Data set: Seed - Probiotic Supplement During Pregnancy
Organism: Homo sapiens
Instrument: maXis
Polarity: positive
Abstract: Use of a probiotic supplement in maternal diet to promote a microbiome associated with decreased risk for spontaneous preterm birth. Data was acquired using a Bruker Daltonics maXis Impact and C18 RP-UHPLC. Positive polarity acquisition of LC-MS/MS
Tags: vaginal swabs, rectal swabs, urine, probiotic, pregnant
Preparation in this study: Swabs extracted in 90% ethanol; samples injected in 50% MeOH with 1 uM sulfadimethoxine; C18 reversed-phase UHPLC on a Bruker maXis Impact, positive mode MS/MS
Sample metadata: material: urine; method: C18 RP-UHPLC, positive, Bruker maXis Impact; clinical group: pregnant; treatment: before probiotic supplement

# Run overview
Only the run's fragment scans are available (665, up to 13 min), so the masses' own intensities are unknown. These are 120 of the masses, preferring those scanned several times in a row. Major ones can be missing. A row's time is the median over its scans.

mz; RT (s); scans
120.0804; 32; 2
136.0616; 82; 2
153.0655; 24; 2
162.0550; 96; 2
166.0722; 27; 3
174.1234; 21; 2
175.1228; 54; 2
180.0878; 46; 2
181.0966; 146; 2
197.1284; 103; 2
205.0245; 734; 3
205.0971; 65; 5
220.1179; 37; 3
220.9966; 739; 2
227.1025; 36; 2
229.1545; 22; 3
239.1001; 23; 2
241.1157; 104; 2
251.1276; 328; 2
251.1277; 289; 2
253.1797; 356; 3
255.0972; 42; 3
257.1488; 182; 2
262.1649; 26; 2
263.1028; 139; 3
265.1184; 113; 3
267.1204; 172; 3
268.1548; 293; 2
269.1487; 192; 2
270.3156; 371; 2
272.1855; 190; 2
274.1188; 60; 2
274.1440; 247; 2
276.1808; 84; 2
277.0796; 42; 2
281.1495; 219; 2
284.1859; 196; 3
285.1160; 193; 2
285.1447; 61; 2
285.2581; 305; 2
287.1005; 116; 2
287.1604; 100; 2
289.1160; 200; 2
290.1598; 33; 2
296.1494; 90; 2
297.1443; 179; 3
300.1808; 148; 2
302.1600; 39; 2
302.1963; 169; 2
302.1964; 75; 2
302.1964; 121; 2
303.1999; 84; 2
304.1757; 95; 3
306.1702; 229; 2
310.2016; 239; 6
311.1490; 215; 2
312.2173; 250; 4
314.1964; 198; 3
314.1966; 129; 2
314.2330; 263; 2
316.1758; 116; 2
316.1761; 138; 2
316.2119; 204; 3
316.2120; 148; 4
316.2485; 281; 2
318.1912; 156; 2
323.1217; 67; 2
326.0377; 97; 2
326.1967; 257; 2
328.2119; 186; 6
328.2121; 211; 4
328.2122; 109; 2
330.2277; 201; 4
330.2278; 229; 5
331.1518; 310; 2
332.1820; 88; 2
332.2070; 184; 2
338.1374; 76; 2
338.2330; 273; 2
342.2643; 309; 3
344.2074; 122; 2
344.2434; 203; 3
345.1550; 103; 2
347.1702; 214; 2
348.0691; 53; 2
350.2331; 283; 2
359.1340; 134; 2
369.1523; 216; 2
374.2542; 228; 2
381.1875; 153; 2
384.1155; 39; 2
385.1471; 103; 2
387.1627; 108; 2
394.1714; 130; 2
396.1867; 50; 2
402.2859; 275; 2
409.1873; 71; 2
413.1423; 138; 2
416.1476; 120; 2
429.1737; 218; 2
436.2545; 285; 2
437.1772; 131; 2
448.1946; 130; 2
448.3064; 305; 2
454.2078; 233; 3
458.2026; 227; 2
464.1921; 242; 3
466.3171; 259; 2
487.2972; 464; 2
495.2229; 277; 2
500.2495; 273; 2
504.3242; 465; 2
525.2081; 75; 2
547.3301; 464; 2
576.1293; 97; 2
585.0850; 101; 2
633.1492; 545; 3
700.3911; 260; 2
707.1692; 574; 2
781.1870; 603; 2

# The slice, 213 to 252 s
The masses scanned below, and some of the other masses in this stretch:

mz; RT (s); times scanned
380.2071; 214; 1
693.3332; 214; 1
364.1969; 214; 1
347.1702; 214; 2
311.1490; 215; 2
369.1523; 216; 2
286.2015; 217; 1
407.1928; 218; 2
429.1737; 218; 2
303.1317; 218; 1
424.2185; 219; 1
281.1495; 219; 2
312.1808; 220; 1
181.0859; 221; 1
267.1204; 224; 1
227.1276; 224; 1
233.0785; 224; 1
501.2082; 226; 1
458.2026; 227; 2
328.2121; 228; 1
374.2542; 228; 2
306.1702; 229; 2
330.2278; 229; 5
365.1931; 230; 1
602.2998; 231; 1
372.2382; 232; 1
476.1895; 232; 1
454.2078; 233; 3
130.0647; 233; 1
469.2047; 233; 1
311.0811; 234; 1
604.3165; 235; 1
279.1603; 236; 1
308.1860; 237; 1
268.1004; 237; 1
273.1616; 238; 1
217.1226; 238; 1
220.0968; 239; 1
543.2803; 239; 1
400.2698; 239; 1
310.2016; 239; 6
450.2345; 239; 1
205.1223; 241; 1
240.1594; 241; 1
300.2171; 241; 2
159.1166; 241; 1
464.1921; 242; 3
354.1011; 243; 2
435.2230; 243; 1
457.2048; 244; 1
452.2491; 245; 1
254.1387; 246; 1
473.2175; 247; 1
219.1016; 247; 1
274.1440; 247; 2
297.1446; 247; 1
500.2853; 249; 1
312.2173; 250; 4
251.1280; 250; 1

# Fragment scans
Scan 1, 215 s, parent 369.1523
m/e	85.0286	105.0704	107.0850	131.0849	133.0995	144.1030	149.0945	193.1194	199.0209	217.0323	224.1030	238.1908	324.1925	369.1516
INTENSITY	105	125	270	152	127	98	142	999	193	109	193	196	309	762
The ion is C16H26NaO8+.
Assigned peaks:
m/z 85.0286 C4H5O2+
m/z 105.0704 C8H9+
m/z 107.0850 C8H11+
m/z 131.0849 C10H11+
m/z 193.1194 C10H18NaO2+
m/z 199.0209 C6H8NaO6+
m/z 217.0323 C6H10NaO7+
m/z 224.1030 C12H16O4+•
m/z 369.1516 C16H26NaO8+ precursor

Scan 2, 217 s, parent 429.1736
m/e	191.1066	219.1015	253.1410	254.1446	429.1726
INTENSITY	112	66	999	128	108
The ion is C18H30NaO10+.
Assigned peaks:
m/z 191.1066 C12H15O2+
m/z 219.1015 C13H15O3+
m/z 253.1410 C12H22NaO4+
m/z 429.1726 C18H30NaO10+ precursor

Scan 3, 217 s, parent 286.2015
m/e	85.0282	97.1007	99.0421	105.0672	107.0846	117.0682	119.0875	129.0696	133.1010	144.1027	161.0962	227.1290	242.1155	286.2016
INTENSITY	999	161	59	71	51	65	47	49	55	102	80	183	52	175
Lipid: CAR 8:1 (C15H27NO4, [M+H]+). Double-bond position and branching are not determined.
Assigned peaks:
m/z 85.0282 C4H5O2+
m/z 97.1007 C7H13+
m/z 107.0846 C8H11+
m/z 129.0696 C10H9+
m/z 133.1010 C10H13+
m/z 286.2016 C15H28NO4+ precursor

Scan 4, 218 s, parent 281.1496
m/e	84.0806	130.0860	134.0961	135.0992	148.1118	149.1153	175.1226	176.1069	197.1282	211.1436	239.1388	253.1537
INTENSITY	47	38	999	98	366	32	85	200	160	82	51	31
C14H21N2O4+; most likely C14H20N2O4 as [M+H]+. No structure assigned.
Ranked candidates for C14H20N2O4 [M+H]+:
CC(=O)NC(CCCCn1c(C)ccc1C=O)C(=O)O (in silico), p=17%
other, p=83%
Assigned peaks:
m/z 84.0806 C5H10N+
m/z 134.0961 C9H12N+
m/z 148.1118 C10H14N+
m/z 175.1226 C11H15N2+
m/z 176.1069 C11H14NO+
m/z 197.1282 C10H17N2O2+ (loss of C4H4O2)
m/z 211.1436 C11H19N2O2+ (loss of C3H2O2)
m/z 239.1388 C12H19N2O3+ (loss of C2H2O)

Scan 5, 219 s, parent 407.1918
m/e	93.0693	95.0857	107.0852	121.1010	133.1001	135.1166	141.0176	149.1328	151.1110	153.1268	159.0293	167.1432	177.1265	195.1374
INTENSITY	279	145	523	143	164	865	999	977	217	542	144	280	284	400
C18H31O10+; most likely C18H30O10 as [M+H]+. No structure assigned.
Assigned peaks:
m/z 93.0693 C7H9+
m/z 95.0857 C7H11+
m/z 107.0852 C8H11+
m/z 121.1010 C9H13+
m/z 133.1001 C10H13+
m/z 135.1166 C10H15+
m/z 141.0176 C6H5O4+
m/z 149.1328 C11H17+
m/z 151.1110 C10H15O+
m/z 153.1268 C10H17O+
m/z 159.0293 C6H7O5+
m/z 167.1432 C11H19O+
m/z 177.1265 C12H17O+
m/z 195.1374 C12H19O2+

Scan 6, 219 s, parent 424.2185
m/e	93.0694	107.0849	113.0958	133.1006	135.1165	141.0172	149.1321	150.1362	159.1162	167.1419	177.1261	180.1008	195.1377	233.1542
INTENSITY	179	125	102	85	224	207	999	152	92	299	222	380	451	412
Comes out with scan 5, and together they fit one molecule, C18H30O10, as [M+H]+ there and [M+NH4]+ here. That would make the ion C18H34NO10+.
Assigned peaks:
m/z 93.0694 C7H9+
m/z 107.0849 C8H11+
m/z 113.0958 C7H13O+
m/z 133.1006 C10H13+
m/z 135.1165 C10H15+
m/z 141.0172 C6H5O4+
m/z 149.1321 C11H17+
m/z 159.1162 C12H15+
m/z 167.1419 C11H19O+
m/z 177.1261 C12H17O+
m/z 180.1008 C10H14NO2+
m/z 195.1377 C12H19O2+
m/z 233.1542 C15H21O2+

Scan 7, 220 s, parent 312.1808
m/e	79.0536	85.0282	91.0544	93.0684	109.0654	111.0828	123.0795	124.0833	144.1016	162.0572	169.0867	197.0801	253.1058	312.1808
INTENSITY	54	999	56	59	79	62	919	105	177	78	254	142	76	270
Ion formula probably C16H26NO5+.
Assigned peaks:
m/z 79.0536 C6H7+
m/z 85.0282 C4H5O2+
m/z 91.0544 C7H7+
m/z 109.0654 C7H9O+
m/z 123.0795 C8H11O+
m/z 144.1016 C7H14NO2+
m/z 197.0801 C10H13O4+
m/z 253.1058 C13H17O5+ (loss of C3H9N)
m/z 312.1808 C16H26NO5+ precursor

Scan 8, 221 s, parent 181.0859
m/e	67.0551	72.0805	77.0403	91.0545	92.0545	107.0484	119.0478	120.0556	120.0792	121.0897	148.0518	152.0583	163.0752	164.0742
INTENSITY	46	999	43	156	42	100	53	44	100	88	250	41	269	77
Mass differences fit H2O to 163.0752. By mass alone: 91.0545 C7H7+, 72.0805 C4H10N+.

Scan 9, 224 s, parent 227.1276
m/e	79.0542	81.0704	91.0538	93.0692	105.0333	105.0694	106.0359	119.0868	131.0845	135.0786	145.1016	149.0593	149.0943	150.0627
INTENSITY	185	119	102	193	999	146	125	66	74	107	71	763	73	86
C12H19O4+; most likely C12H18O4 as [M+H]+. No structure assigned.
Assigned peaks:
m/z 79.0542 C6H7+
m/z 81.0704 C6H9+
m/z 91.0538 C7H7+
m/z 93.0692 C7H9+
m/z 105.0333 C7H5O+
m/z 105.0694 C8H9+
m/z 131.0845 C10H11+
m/z 145.1016 C11H13+
m/z 149.0593 C9H9O2+

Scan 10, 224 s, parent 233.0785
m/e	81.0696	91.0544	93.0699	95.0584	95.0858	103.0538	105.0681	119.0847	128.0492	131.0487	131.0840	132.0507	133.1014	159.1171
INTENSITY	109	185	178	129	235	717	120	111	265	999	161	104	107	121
The ion is C11H14NaO4+.
Assigned peaks:
m/z 81.0696 C6H9+
m/z 91.0544 C7H7+
m/z 93.0699 C7H9+
m/z 95.0858 C7H11+
m/z 103.0538 C8H7+
m/z 119.0847 C9H11+
m/z 131.0487 C9H7O+

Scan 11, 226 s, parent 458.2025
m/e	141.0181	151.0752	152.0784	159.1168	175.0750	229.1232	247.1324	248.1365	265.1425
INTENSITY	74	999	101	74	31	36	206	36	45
C21H32NO10+; most likely C21H28O10 as [M+NH4]+. No structure assigned. Likely class: Organooxygen compounds.
Ranked candidates for C21H28O10 [M+NH4]+:
gamma-CEHC glucuronide, Cc1c(OC2OC(C(=O)O)C(O)C(O)C2O)cc2c(c1C)OC(C)(CCC(=O)O)CC2, p=45%
other, p=55%
Assigned peaks:
m/z 141.0181 C6H5O4+
m/z 151.0752 C9H11O2+
m/z 159.1168 C12H15+
m/z 247.1324 C15H19O3+
m/z 265.1425 C15H21O4+

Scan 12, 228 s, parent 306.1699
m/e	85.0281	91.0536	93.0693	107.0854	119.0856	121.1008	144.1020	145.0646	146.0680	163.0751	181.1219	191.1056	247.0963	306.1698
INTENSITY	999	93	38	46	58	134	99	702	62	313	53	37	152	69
The ion is C17H24NO4+.
Assigned peaks:
m/z 85.0281 C4H5O2+
m/z 91.0536 C7H7+
m/z 107.0854 C8H11+
m/z 119.0856 C9H11+
m/z 121.1008 C9H13+
m/z 144.1020 C7H14NO2+
m/z 145.0646 C10H9O+
m/z 163.0751 C10H11O2+
m/z 181.1219 C11H17O2+
m/z 247.0963 C14H15O4+ (loss of C3H9N)
m/z 306.1698 C17H24NO4+ precursor

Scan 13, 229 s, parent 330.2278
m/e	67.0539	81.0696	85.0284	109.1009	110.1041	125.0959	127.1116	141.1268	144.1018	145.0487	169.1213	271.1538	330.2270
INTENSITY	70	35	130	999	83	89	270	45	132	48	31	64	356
The ion is C17H32NO5+.
Assigned peaks:
m/z 67.0539 C5H7+
m/z 85.0284 C4H5O2+
m/z 109.1009 C8H13+
m/z 125.0959 C8H13O+
m/z 127.1116 C8H15O+
m/z 141.1268 C9H17O+
m/z 144.1018 C7H14NO2+
m/z 145.0487 C6H9O4+
m/z 271.1538 C14H23O5+ (loss of C3H9N)
m/z 330.2270 C17H32NO5+ precursor

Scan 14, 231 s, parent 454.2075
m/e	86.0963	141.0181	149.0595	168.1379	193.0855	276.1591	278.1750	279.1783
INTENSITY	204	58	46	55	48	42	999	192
C22H32NO9+; most likely C22H31NO9 as [M+H]+. No structure assigned. Likely class: Organooxygen compounds.
Ranked candidates for C22H31NO9 [M+H]+:
O=C(O)C1OC(Oc2cc(CCCCC(=O)N3CCCCC3)ccc2O)C(O)C(O)C1O (in silico), p=12%
O=C(O)C1OC(Oc2ccc(CCCCC(=O)N3CCCCC3)cc2O)C(O)C(O)C1O (in silico), p=10%
other, p=78%
Assigned peaks:
m/z 86.0963 C5H12N+
m/z 141.0181 C6H5O4+
m/z 149.0595 C9H9O2+
m/z 168.1379 C10H18NO+
m/z 193.0855 C11H13O3+
m/z 276.1591 C16H22NO3+
m/z 278.1750 C16H24NO3+

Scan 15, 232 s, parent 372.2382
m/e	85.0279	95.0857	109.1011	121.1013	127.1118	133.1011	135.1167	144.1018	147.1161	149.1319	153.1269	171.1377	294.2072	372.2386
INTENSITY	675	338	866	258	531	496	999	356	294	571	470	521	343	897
CAR 12:2;O2, C19H33NO6, [M+H]+; acylcarnitine by its class-specific fragments.
Assigned peaks:
m/z 85.0279 C4H5O2+
m/z 95.0857 C7H11+
m/z 109.1011 C8H13+
m/z 121.1013 C9H13+
m/z 127.1118 C8H15O+
m/z 133.1011 C10H13+
m/z 135.1167 C10H15+
m/z 144.1018 C7H14NO2+
m/z 147.1161 C11H15+
m/z 149.1319 C11H17+
m/z 153.1269 C10H17O+
m/z 171.1377 C10H19O2+
m/z 372.2386 C19H34NO6+ precursor

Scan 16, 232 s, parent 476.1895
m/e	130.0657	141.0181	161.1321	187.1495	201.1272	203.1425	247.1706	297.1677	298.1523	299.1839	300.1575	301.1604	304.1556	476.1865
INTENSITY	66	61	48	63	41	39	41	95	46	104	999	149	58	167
Elutes with scan 14, and together they fit one molecule, C22H31NO9, as [M+H]+ there and [M+Na]+ here. So this ion is probably C22H31NNaO9+.
Assigned peaks:
m/z 130.0657 C9H8N+
m/z 141.0181 C6H5O4+
m/z 161.1321 C12H17+
m/z 201.1272 C14H17O+
m/z 299.1839 C16H27O5+
m/z 300.1575 C16H23NNaO3+
m/z 476.1865 C22H31NNaO9+ precursor

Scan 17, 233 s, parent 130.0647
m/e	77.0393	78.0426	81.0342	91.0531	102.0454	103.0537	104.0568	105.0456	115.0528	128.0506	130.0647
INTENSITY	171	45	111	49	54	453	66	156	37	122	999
The ion is C9H8N+.
Assigned peaks:
m/z 77.0393 C6H5+ (loss of C3H3N)
m/z 91.0531 C7H7+ (loss of C2HN)
m/z 102.0454 C8H6+•
m/z 103.0537 C8H7+ (loss of HCN)
m/z 130.0647 C9H8N+ precursor

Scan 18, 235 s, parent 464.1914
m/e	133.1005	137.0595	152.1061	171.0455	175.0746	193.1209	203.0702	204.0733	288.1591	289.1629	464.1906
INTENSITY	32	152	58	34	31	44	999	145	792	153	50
C23H30NO9+; most likely C23H29NO9 as [M+H]+. No structure assigned. Likely class: Organooxygen compounds.
Ranked candidates for C23H29NO9 [M+H]+:
COc1cc(C=CC=CC(=O)N2CCCCC2)ccc1OC1OC(C(=O)O)C(O)C(O)C1O (in silico), p=21%
COc1ccc(C=CC=CC(=O)N2CCCCC2)cc1OC1OC(C(=O)O)C(O)C(O)C1O (in silico), p=3%
other, p=76%
Assigned peaks:
m/z 137.0595 C8H9O2+
m/z 152.1061 C9H14NO+
m/z 193.1209 C12H17O2+
m/z 203.0702 C12H11O3+
m/z 288.1591 C17H22NO3+
m/z 464.1906 C23H30NO9+ precursor

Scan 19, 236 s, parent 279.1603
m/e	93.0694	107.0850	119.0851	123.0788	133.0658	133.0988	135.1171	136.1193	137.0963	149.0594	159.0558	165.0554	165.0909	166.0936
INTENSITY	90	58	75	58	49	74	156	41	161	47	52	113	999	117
C16H23O4+; most likely C16H22O4 as [M+H]+. No structure assigned.
Ranked candidates for C16H22O4 [M+H]+:
alpha-Cehc, Cc1c(C)c2c(c(C)c1O)CCC(C)(CCC(=O)O)O2, p=10%
CC(=O)Oc1c(C)c(C)c2c(c1C)CCC(C)(CO)O2, p=5%
other, p=85%
Assigned peaks:
m/z 93.0694 C7H9+
m/z 107.0850 C8H11+
m/z 119.0851 C9H11+
m/z 135.1171 C10H15+
m/z 137.0963 C9H13O+
m/z 149.0594 C9H9O2+
m/z 165.0909 C10H13O2+

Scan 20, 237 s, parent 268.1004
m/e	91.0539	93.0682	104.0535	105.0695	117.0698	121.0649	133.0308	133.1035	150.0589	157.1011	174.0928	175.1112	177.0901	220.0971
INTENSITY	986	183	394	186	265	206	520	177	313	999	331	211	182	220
Tentatively N-phenylacetyl-methionine, CSCCC(NC(=O)Cc1ccccc1)C(=O)O or a related isomer (C13H17NO3S, [M+H]+). Likely class: Carboxylic acids and derivatives.
Ranked candidates for C13H17NO3S [M+H]+:
N-phenylacetyl-methionine, CSCCC(NC(=O)Cc1ccccc1)C(=O)O, p=31%
other, p=69%
Assigned peaks:
m/z 91.0539 C7H7+
m/z 104.0535 C4H10NS+
m/z 105.0695 C8H9+
m/z 117.0698 C9H9+
m/z 121.0649 C8H9O+
m/z 133.0308 C5H9O2S+
m/z 150.0589 C5H12NO2S+
m/z 157.1011 C12H13+
m/z 175.1112 C12H15O+ (loss of CH3NO2S)
m/z 177.0901 C11H13O2+ (loss of C2H5NOS)
m/z 220.0971 C12H14NO3+ (loss of CH4S)

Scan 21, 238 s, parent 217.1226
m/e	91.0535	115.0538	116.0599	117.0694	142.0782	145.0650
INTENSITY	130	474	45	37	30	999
The ion is C14H17O2+.
Assigned peaks:
m/z 91.0535 C7H7+
m/z 115.0538 C9H7+
m/z 145.0650 C10H9O+ (loss of C4H8O)

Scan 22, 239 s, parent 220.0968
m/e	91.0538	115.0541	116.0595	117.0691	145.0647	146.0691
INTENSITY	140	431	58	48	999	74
The ion is C12H14NO3+.
Assigned peaks:
m/z 91.0538 C7H7+
m/z 115.0541 C9H7+
m/z 117.0691 C9H9+
m/z 145.0647 C10H9O+ (loss of C2H5NO2)

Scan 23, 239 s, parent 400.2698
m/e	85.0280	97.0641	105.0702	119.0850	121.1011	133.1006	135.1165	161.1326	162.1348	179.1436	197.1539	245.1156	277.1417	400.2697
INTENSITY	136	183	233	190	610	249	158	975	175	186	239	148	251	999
The ion is C21H38NO6+.
Assigned peaks:
m/z 85.0280 C4H5O2+
m/z 97.0641 C6H9O+
m/z 105.0702 C8H9+
m/z 119.0850 C9H11+
m/z 121.1011 C9H13+
m/z 133.1006 C10H13+
m/z 135.1165 C10H15+
m/z 161.1326 C12H17+
m/z 179.1436 C12H19O+
m/z 197.1539 C12H21O2+
m/z 400.2697 C21H38NO6+ precursor

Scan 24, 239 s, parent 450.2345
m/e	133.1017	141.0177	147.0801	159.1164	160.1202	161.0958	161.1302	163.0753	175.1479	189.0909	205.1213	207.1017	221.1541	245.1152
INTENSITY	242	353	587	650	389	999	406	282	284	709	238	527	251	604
By mass alone: 159.1164 C12H15+.

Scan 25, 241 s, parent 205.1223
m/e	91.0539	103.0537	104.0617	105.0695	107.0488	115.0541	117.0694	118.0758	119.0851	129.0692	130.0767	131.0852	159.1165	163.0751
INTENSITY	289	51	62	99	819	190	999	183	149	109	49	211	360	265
The ion is C13H17O2+. Likely class: Phenylpropanoic acids.
Assigned peaks:
m/z 91.0539 C7H7+
m/z 103.0537 C8H7+
m/z 105.0695 C8H9+
m/z 107.0488 C7H7O+ (loss of C6H10O)
m/z 115.0541 C9H7+ (loss of C4H10O2)
m/z 117.0694 C9H9+ (loss of C4H8O2)
m/z 119.0851 C9H11+ (loss of C4H6O2)
m/z 129.0692 C10H9+ (loss of C3H8O2)
m/z 131.0852 C10H11+ (loss of C3H6O2)
m/z 159.1165 C12H15+ (loss of CH2O2)
m/z 163.0751 C10H11O2+ (loss of C3H6)

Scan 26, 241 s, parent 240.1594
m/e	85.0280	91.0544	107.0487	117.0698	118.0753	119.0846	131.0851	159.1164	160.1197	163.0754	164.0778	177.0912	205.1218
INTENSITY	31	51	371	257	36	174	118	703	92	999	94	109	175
[M+NH4]+ of C13H18O3. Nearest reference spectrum 2-Hydroxyibuprofen, CC(C(=O)O)c1ccc(CC(C)(C)O)cc1; the fit is partial, so an isomer is as likely. (Phenylpropanoids and polyketides / Phenylpropanoic acids).
Assigned peaks:
m/z 91.0544 C7H7+
m/z 107.0487 C7H7O+
m/z 117.0698 C9H9+
m/z 119.0846 C9H11+
m/z 131.0851 C10H11+
m/z 159.1164 C12H15+
m/z 163.0754 C10H11O2+
m/z 205.1218 C13H17O2+ (loss of H2O + NH3)

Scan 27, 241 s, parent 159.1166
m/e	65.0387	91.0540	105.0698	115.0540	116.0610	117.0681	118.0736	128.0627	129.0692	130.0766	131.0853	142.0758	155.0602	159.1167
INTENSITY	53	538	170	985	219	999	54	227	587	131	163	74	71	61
The ion is C12H15+. May be an in-source fragment.
Assigned peaks:
m/z 65.0387 C5H5+ (loss of C7H10)
m/z 91.0540 C7H7+ (loss of C5H8)
m/z 105.0698 C8H9+ (loss of C4H6)
m/z 115.0540 C9H7+ (loss of C3H8)
m/z 116.0610 C9H8+•
m/z 129.0692 C10H9+ (loss of C2H6)
m/z 130.0766 C10H10+•
m/z 131.0853 C10H11+ (loss of C2H4)
m/z 159.1167 C12H15+ precursor

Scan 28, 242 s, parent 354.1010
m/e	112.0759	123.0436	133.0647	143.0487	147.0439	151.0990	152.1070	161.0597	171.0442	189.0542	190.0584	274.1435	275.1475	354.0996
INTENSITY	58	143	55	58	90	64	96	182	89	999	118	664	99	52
C16H20NO6S+; most likely C16H19NO6S as [M+H]+. No structure assigned.
Ranked candidates for C16H19NO6S [M+H]+:
O=C(C=CC=Cc1ccc(O)c(OS(=O)(=O)O)c1)N1CCCCC1 (in silico), p=8%
O=C(C=CC=Cc1ccc(OS(=O)(=O)O)c(O)c1)N1CCCCC1 (in silico), p=7%
other, p=85%
Assigned peaks:
m/z 112.0759 C6H10NO+
m/z 123.0436 C7H7O2+
m/z 133.0647 C9H9O+
m/z 143.0487 C10H7O+
m/z 147.0439 C9H7O2+
m/z 152.1070 C9H14NO+
m/z 161.0597 C10H9O2+
m/z 171.0442 C11H7O2+
m/z 189.0542 C11H9O3+
m/z 274.1435 C16H20NO3+ (loss of SO3)
m/z 354.0996 C16H20NO6S+ precursor

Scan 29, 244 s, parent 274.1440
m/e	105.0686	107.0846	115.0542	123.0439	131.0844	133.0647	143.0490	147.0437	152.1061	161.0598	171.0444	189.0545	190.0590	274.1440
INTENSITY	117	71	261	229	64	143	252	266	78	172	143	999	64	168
The ion is C16H20NO3+.
Assigned peaks:
m/z 107.0846 C8H11+
m/z 115.0542 C9H7+
m/z 123.0439 C7H7O2+
m/z 131.0844 C10H11+
m/z 133.0647 C9H9O+
m/z 143.0490 C10H7O+
m/z 147.0437 C9H7O2+
m/z 152.1061 C9H14NO+
m/z 161.0598 C10H9O2+
m/z 171.0444 C11H7O2+
m/z 189.0545 C11H9O3+ (loss of C5H11N)
m/z 274.1440 C16H20NO3+ precursor

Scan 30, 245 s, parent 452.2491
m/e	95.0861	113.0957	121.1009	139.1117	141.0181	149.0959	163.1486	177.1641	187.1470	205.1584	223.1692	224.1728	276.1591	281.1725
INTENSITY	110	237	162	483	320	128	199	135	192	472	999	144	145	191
C20H38NO10+; most likely C20H34O10 as [M+NH4]+. No structure assigned.
Assigned peaks:
m/z 95.0861 C7H11+
m/z 113.0957 C7H13O+
m/z 121.1009 C9H13+
m/z 139.1117 C9H15O+
m/z 141.0181 C6H5O4+
m/z 149.0959 C10H13O+
m/z 163.1486 C12H19+
m/z 177.1641 C13H21+
m/z 187.1470 C14H19+
m/z 205.1584 C14H21O+
m/z 223.1692 C14H23O2+

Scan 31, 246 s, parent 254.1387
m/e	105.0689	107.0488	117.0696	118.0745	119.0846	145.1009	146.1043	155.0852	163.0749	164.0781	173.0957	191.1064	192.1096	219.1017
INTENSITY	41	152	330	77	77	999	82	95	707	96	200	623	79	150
[M+NH4]+ of C13H16O4, probably Ibuprofen carboxy acid, CC(Cc1ccc(C(C)C(=O)O)cc1)C(=O)O. Likely class: Phenylpropanoic acids.
Ranked candidates for C13H16O4 [M+NH4]+:
Ibuprofen carboxy acid, CC(Cc1ccc(C(C)C(=O)O)cc1)C(=O)O, p=83%
2-[3-(1-carboxyethyl)-5-methylphenyl]propanoic acid, Cc1cc(C(C)C(=O)O)cc(C(C)C(=O)O)c1, p=4%
other, p=13%
Assigned peaks:
m/z 105.0689 C8H9+
m/z 107.0488 C7H7O+
m/z 117.0696 C9H9+
m/z 119.0846 C9H11+
m/z 145.1009 C11H13+
m/z 155.0852 C12H11+
m/z 163.0749 C10H11O2+ (loss of C3H9NO2)
m/z 173.0957 C12H13O+
m/z 191.1064 C12H15O2+ (loss of CH5NO2)
m/z 219.1017 C13H15O3+ (loss of H2O + NH3)

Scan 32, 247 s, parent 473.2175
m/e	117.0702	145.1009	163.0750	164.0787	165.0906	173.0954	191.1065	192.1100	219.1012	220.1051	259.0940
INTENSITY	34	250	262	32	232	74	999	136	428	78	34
Elutes with scan 31, and together they fit one molecule, C13H16O4, as [M+NH4]+ there and [2M+H]+ here. That would make the ion C26H33O8+.
Assigned peaks:
m/z 145.1009 C11H13+
m/z 163.0750 C10H11O2+
m/z 165.0906 C10H13O2+
m/z 173.0954 C12H13O+
m/z 191.1065 C12H15O2+
m/z 219.1012 C13H15O3+

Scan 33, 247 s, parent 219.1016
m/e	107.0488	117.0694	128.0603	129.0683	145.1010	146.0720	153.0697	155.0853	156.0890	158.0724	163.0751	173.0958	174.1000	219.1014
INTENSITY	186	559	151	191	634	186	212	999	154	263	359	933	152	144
Appears at about the same time as scan 31, and together they fit one molecule, C13H16O4, as [M+NH4]+ there and [M+H-H2O]+ here. That would make the ion C13H15O3+.
Assigned peaks:
m/z 107.0488 C7H7O+
m/z 117.0694 C9H9+
m/z 145.1010 C11H13+ (loss of C2H2O3)
m/z 146.0720 C10H10O+•
m/z 153.0697 C12H9+
m/z 155.0853 C12H11+ (loss of CH2O2 + H2O)
m/z 158.0724 C11H10O+•
m/z 163.0751 C10H11O2+ (loss of C3H4O)
m/z 173.0958 C12H13O+ (loss of CH2O2)
m/z 219.1014 C13H15O3+ precursor

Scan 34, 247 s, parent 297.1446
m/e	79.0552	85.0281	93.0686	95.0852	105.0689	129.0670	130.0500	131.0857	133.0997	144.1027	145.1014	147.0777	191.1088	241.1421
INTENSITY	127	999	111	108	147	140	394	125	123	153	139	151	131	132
Ion formula probably C14H21N2O5+.
Assigned peaks:
m/z 85.0281 C4H5O2+
m/z 95.0852 C7H11+
m/z 105.0689 C8H9+
m/z 130.0500 C5H8NO3+
m/z 131.0857 C10H11+
m/z 145.1014 C11H13+
m/z 241.1421 C13H21O4+ (loss of CN2O)

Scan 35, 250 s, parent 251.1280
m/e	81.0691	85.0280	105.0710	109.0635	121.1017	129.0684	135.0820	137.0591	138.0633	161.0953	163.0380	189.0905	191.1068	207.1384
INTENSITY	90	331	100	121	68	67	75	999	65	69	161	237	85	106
The ion is C14H19O4+.
Assigned peaks:
m/z 81.0691 C6H9+
m/z 85.0280 C4H5O2+
m/z 121.1017 C9H13+
m/z 137.0591 C8H9O2+
m/z 161.0953 C11H13O+ (loss of C3H6O3)
m/z 163.0380 C9H7O3+ (loss of C5H12O)
m/z 189.0905 C12H13O2+ (loss of C2H6O2)
m/z 191.1068 C12H15O2+ (loss of C2H4O2)
m/z 207.1384 C13H19O2+ (loss of CO2)

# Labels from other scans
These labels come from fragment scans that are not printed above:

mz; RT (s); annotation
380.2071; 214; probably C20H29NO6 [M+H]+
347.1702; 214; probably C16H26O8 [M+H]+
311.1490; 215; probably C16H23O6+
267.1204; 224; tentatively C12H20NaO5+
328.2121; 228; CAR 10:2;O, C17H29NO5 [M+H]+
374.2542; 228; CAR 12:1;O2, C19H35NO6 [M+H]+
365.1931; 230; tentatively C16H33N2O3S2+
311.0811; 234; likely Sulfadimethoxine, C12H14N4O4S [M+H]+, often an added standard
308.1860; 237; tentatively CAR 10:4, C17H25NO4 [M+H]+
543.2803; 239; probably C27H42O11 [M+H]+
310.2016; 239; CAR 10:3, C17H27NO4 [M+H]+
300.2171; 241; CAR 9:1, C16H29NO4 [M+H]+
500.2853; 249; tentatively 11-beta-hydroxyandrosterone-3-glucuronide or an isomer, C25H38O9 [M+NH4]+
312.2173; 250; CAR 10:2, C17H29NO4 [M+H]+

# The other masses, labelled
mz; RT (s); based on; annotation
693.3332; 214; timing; probably [2M+H]+ of the molecule that gives 347.1702 (C16H26O8)
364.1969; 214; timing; probably [M+NH4]+ of the molecule that gives 347.1702 (C16H26O8)
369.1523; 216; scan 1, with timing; probably [M+Na]+ of the molecule that gives 347.1702 (C16H26O8)
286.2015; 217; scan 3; CAR 8:1, C15H27NO4 [M+H]+
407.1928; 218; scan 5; probably C18H30O10 [M+H]+
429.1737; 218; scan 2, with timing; probably [M+Na]+ of the molecule that gives 407.1928 (C18H30O10)
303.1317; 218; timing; probably [M+Na]+ of the molecule that gives 281.1495 (C14H20N2O4)
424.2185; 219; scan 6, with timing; probably [M+NH4]+ of the molecule that gives 407.1928 (C18H30O10)
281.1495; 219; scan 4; probably C14H20N2O4 [M+H]+
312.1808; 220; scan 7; tentatively C16H26NO5+
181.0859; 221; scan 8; unknown
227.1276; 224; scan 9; probably C12H18O4 [M+H]+
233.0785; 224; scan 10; C11H14NaO4+
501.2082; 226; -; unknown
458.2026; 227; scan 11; probably C21H28O10 [M+NH4]+
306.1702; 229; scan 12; C17H24NO4+
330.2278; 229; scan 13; C17H32NO5+
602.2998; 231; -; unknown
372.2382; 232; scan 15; CAR 12:2;O2, C19H33NO6 [M+H]+
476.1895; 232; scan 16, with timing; probably [M+Na]+ of the molecule that gives 454.2078 (C22H31NO9)
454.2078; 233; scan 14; probably C22H31NO9 [M+H]+
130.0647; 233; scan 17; C9H8N+
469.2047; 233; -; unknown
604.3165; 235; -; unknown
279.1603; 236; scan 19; probably C16H22O4 [M+H]+
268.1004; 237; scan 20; tentatively N-phenylacetyl-methionine or an isomer, C13H17NO3S [M+H]+
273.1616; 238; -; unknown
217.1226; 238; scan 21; C14H17O2+
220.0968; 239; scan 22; C12H14NO3+
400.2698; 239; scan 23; C21H38NO6+
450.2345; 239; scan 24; unknown
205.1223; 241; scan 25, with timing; probably [M+H-H2O]+ of the molecule that gives 240.1594 (tentatively 2-Hydroxyibuprofen or an isomer)
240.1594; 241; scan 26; tentatively 2-Hydroxyibuprofen or an isomer, C13H18O3 [M+NH4]+
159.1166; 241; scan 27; C12H15+
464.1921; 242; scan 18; probably C23H29NO9 [M+H]+
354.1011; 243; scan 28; probably C16H19NO6S [M+H]+
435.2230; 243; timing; probably [M+H]+ of the molecule that gives 452.2491 (C20H34O10)
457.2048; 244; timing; probably [M+Na]+ of the molecule that gives 452.2491 (C20H34O10)
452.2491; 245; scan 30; probably C20H34O10 [M+NH4]+
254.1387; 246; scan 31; likely Ibuprofen carboxy acid, C13H16O4 [M+NH4]+
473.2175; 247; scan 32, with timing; probably [2M+H]+ of the molecule that gives 254.1387 (likely Ibuprofen carboxy acid)
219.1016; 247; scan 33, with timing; probably [M+H-H2O]+ of the molecule that gives 254.1387 (likely Ibuprofen carboxy acid)
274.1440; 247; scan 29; C16H20NO3+
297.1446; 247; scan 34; tentatively C14H21N2O5+
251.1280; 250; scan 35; C14H19O4+

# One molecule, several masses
- At 214 s, 4 masses probably come from one molecule, C16H26O8: 347.1702 [M+H]+, 369.1523 [M+Na]+, 364.1969 [M+NH4]+ and 693.3332 [2M+H]+.
- At 218 s, 3 masses probably come from one molecule, C18H30O10: 407.1928 [M+H]+, 429.1737 [M+Na]+ and 424.2185 [M+NH4]+.
- At 219 s, 2 masses probably come from one molecule, C14H20N2O4: 281.1495 [M+H]+ and 303.1317 [M+Na]+.
- At 233 s, 2 masses probably come from one molecule, C22H31NO9: 454.2078 [M+H]+ and 476.1895 [M+Na]+.
- At 241 s, 2 masses probably come from one molecule, tentatively 2-Hydroxyibuprofen or an isomer (C13H18O3): 240.1594 [M+NH4]+ and 205.1223 [M+H-H2O]+.
- At 245 s, 3 masses probably come from one molecule, C20H34O10: 452.2491 [M+NH4]+, 435.2230 [M+H]+ and 457.2048 [M+Na]+.
- At 246 s, 3 masses probably come from one molecule, likely Ibuprofen carboxy acid (C13H16O4): 254.1387 [M+NH4]+, 219.1016 [M+H-H2O]+ and 473.2175 [2M+H]+.